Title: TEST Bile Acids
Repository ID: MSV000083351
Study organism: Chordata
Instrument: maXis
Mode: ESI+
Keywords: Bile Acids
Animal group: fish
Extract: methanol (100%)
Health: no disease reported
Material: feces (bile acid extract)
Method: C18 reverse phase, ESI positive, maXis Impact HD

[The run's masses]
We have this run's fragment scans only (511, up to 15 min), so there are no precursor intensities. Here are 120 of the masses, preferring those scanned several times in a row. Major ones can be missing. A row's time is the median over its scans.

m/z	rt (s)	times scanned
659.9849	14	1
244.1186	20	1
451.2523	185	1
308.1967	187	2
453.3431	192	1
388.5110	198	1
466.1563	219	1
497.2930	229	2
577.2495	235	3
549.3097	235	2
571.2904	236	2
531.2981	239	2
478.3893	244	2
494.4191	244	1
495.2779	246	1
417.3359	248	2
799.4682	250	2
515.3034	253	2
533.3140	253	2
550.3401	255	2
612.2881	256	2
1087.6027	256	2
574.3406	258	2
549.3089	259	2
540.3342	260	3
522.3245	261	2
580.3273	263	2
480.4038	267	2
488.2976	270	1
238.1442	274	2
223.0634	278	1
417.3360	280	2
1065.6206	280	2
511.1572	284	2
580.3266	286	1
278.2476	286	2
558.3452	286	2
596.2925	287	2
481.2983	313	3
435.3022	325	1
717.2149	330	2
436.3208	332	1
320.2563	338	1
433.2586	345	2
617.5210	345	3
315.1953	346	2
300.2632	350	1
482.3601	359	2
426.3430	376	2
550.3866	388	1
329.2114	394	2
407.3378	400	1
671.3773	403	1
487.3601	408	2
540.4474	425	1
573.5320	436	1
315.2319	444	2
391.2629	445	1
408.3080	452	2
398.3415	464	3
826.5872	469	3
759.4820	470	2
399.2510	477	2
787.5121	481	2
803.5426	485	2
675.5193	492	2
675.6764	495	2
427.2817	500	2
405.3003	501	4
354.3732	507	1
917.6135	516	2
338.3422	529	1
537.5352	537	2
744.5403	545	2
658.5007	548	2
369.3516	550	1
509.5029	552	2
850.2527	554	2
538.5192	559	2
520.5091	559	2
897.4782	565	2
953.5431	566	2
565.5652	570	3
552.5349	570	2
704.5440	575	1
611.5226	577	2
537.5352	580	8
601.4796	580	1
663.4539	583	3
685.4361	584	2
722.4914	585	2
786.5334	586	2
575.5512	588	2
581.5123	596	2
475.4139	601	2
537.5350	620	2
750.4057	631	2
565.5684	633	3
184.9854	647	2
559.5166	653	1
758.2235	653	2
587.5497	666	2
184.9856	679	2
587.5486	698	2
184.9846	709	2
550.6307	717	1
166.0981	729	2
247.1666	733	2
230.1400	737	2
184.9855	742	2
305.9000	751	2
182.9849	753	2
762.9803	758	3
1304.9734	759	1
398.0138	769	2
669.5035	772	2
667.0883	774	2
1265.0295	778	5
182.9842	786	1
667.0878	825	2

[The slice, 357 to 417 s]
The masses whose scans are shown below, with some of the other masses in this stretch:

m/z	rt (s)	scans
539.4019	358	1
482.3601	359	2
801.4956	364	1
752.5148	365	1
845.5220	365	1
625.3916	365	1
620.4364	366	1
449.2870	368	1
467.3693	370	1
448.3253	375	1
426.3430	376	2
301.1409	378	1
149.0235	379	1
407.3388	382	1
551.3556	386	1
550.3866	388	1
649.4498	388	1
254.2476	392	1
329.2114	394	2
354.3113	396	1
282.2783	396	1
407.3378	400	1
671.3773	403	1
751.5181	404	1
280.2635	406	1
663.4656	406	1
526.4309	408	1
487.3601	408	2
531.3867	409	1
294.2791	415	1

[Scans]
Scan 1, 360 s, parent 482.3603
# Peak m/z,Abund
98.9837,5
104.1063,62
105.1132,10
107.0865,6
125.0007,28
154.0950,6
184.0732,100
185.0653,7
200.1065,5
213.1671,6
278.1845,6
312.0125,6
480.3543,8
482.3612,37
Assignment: Likely the lipid LPC O-16:0 (C24H52NO6P, [M+H]+).
Peak formulas, by exact mass: 98.9837 H4O4P+ | 104.1063 C5H14NO+ | 125.0007 C2H6O4P+ | 184.0732 C5H15NO4P+

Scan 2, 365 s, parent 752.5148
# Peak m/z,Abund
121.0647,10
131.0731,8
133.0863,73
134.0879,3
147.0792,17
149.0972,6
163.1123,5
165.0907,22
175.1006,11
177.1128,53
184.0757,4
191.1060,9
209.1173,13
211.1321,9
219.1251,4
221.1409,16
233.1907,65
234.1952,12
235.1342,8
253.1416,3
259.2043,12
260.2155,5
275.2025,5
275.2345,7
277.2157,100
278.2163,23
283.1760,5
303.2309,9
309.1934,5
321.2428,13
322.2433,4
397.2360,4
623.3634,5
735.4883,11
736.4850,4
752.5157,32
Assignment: C38H74NO13+; most likely C38H70O13 as [M+NH4]+. No structure assigned.
Peak formulas, by exact mass: 121.0647 C8H9O+ | 133.0863 C6H13O3+ | 163.1123 C11H15O+ | 165.0907 C10H13O2+ | 177.1128 C8H17O4+ | 191.1060 C12H15O2+ | 209.1173 C12H17O3+ | 211.1321 C12H19O3+ | 221.1409 C13H19NO2+• | 233.1907 C16H25O+ | 277.2157 C18H29O2+ | 283.1760 C12H27O7+ | 303.2309 C20H31O2+ | 321.2428 C20H33O3+ | 623.3634 C30H55O13+ (loss of C8H19N) | 735.4883 C38H71O13+ (loss of NH3) | 736.4850 C37H70NO13+ (loss of CH4) | 752.5157 precursor
Structure candidates for C38H70O13 [M+NH4]+, most likely first: CC(C)(C)CC(C)(C)c1ccc(OCCOCCOCCOCCOCCOCCOCCOCCOCCOCCOCCOCCO)cc1 (48%) | CCCCCCCCc1ccc(OCCOCCOCCOCCOCCOCCOCCOCCOCCOCCOCCOCCO)cc1 (12%) | not listed (40%)

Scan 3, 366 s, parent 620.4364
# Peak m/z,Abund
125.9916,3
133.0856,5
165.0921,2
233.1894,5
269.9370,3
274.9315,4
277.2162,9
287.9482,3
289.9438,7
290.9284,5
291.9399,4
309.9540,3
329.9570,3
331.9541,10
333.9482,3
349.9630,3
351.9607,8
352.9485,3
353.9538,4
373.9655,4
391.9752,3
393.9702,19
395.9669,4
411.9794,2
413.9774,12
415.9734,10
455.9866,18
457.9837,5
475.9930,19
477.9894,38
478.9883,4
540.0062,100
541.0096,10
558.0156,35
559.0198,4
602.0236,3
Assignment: Tentative composition C32H62NO10+. The call may need more than this one scan. Some main peaks are unassigned, so the spectrum may be mixed.

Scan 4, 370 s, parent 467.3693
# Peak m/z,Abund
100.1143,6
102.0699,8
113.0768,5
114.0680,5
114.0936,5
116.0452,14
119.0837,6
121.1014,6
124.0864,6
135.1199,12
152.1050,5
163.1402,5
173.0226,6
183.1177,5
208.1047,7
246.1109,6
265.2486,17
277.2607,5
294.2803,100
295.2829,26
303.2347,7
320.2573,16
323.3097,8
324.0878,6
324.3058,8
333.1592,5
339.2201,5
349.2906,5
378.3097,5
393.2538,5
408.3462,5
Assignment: Fragments with one fitting formula: 124.0864 C6H10N3+, 121.1014 C9H13+.

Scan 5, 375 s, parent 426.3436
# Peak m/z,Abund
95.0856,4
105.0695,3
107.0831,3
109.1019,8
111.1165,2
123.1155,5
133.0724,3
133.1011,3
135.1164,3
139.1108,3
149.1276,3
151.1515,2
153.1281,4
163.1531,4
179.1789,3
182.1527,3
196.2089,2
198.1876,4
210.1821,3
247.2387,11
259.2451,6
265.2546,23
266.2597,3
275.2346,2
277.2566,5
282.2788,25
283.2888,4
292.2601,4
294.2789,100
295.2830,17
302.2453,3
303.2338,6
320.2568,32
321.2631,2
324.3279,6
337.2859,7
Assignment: No confident match or formula.

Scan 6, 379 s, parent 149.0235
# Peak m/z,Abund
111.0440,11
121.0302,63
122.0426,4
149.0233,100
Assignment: Tentative composition C8H5O3+.

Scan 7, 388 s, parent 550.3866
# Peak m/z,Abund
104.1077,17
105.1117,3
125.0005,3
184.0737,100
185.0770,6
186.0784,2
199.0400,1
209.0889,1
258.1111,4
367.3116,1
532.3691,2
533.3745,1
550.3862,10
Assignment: [M+H]+ of LPC 20:1, C28H56NO7P (rule-based lipid annotation). The chain is known only by its carbons and double bonds.
Peak formulas, by exact mass: 104.1077 C5H14NO+ | 184.0737 C5H15NO4P+ | 550.3862 precursor

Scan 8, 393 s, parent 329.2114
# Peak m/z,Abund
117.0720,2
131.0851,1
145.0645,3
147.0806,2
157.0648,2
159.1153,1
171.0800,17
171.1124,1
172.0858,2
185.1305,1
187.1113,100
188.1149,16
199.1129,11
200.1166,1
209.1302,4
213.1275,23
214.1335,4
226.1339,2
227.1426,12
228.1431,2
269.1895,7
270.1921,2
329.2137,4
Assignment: [M+H]+ of C21H28O3; best candidate, uncertain: methyl 7-oxodehydroabietate, COC(=O)C1(C)CCCC2(C)c3ccc(C(C)C)cc3C(=O)CC12. Class: Prenol lipids.
Peak formulas, by exact mass: 171.0800 C12H11O+ (loss of C9H18O2) | 187.1113 C13H15O+ (loss of C8H14O2) | 213.1275 C15H17O+ (loss of C6H12O2) | 227.1426 C16H19O+ (loss of C5H10O2) | 269.1895 C19H25O+ (loss of C2H4O2) | 329.2137 precursor
Structure candidates for C21H28O3 [M+H]+, most likely first: methyl 7-oxodehydroabietate, COC(=O)C1(C)CCCC2(C)c3ccc(C(C)C)cc3C(=O)CC12 (54%) | Cc1c(C(C)C)ccc2c1C(=O)CC1C(C)(C(=O)O)CCCC21C (4%) | not listed (42%)

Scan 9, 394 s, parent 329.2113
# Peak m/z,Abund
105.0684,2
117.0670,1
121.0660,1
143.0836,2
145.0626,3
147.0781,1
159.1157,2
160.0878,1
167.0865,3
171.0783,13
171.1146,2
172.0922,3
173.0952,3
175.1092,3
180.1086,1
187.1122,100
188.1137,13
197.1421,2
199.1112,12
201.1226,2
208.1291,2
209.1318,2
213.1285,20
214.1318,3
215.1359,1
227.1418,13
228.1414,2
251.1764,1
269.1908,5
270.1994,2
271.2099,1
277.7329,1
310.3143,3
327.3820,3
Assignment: Tentative formulas, best first: C21H29O3+ 0.29.

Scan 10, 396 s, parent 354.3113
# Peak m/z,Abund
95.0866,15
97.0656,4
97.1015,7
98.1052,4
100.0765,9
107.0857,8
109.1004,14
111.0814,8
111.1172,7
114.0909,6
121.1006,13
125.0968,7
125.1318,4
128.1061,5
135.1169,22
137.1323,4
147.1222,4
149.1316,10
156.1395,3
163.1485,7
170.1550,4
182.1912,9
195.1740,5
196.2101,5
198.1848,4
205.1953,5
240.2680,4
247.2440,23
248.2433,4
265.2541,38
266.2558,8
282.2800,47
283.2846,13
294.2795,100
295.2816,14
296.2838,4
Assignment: Fragments with one fitting formula: 163.1485 C12H19+, 135.1169 C10H15+, 121.1006 C9H13+, 111.1172 C8H15+, 107.0857 C8H11+, 97.1015 C7H13+.

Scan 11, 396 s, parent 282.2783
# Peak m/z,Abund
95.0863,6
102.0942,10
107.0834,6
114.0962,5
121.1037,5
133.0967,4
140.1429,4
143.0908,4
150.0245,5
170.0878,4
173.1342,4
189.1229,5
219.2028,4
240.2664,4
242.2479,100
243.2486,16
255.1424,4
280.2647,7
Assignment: Tentative formulas, best first: C18H36NO+ 0.09.

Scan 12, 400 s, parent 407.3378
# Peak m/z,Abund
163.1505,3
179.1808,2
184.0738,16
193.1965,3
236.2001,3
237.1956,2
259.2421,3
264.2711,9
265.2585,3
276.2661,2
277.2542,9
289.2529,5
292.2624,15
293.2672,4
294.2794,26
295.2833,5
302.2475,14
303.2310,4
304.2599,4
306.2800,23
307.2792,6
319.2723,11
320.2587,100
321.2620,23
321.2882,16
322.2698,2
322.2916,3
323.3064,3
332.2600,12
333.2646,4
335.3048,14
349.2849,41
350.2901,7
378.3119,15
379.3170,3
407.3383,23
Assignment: Tentative formulas, best first: C23H43N4O2+ 0.25.

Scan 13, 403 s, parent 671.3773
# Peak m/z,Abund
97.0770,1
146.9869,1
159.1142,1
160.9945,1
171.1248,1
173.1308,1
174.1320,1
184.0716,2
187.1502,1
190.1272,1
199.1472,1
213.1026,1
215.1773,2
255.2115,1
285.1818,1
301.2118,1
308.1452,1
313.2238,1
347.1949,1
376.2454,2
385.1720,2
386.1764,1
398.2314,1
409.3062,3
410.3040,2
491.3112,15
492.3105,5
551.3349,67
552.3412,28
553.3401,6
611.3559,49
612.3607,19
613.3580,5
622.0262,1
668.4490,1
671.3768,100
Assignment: C36H56NaO10+; most likely C36H56O10 as [M+Na]+. No structure assigned.
Peak formulas, by exact mass: 409.3062 C26H42NaO2+ | 491.3112 C30H44NaO4+ (loss of C6H12O6) | 611.3559 C34H52NaO8+ (loss of C2H4O2) | 671.3768 precursor
Structure candidates for C36H56O10 [M+Na]+, most likely first: CC(=O)OC1CC2C(=O)OCC3C(CCC4(C)C(C(C)C(OC(C)=O)C(OC(C)=O)C(C)C(C)C)CCC34)C2(C)CC1OC(C)=O (10%) | CC(=O)OC1CC2OC(=O)CC3C(CCC4(C)C(C(C)C(OC(C)=O)C(OC(C)=O)C(C)C(C)C)CCC34)C2(C)CC1OC(C)=O (9%) | not listed (81%)

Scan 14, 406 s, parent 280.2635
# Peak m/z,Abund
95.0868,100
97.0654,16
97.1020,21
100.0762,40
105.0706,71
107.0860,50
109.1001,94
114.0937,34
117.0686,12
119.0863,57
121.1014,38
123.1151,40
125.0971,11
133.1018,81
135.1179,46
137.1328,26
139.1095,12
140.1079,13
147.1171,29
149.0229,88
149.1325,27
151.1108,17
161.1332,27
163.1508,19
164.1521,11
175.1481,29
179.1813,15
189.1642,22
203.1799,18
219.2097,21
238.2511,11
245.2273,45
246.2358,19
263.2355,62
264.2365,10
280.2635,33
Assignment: Composition C18H34NO+; not identified further.

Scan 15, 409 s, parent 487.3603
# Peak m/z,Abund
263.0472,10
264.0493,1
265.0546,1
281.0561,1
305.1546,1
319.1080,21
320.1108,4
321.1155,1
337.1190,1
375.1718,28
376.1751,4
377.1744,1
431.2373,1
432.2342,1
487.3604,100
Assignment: Tentative composition C25H52NaO7+. Another ion of the same compound would help confirm this.

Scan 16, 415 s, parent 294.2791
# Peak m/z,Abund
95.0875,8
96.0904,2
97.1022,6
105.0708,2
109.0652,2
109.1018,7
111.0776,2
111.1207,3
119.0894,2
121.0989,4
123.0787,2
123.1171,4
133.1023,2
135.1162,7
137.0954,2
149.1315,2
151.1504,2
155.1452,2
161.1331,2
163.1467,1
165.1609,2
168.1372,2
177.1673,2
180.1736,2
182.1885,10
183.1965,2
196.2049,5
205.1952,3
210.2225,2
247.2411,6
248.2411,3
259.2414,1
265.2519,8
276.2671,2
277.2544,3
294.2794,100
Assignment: Mass differences fit H2O + NH3 to 259.2414. Fragments with one fitting formula: 135.1162 C10H15+, 123.1171 C9H15+, 109.1018 C8H13+, 109.0652 C7H9O+.

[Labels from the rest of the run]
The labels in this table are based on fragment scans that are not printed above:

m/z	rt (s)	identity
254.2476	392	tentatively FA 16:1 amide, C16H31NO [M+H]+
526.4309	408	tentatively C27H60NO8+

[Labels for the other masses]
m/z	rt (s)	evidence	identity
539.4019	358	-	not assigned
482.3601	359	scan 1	likely LPC O-16:0, C24H52NO6P [M+H]+
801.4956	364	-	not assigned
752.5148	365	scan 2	probably C38H70O13 [M+NH4]+
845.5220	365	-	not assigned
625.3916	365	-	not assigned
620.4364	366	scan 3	tentatively C32H62NO10+ (the spectrum may be mixed)
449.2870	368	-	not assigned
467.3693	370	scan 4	not assigned
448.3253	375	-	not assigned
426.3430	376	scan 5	not assigned
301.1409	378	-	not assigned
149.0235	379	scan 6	tentatively C8H5O3+
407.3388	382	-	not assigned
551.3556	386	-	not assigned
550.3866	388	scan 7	LPC 20:1, C28H56NO7P [M+H]+
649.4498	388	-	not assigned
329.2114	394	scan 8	tentatively methyl 7-oxodehydroabietate, C21H28O3 [M+H]+
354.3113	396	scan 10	not assigned
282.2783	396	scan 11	not assigned
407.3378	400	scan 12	not assigned
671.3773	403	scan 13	probably C36H56O10 [M+Na]+
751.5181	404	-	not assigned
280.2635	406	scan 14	probably C18H34NO+
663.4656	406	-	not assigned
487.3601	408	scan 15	tentatively C25H52NaO7+
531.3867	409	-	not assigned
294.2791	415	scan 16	not assigned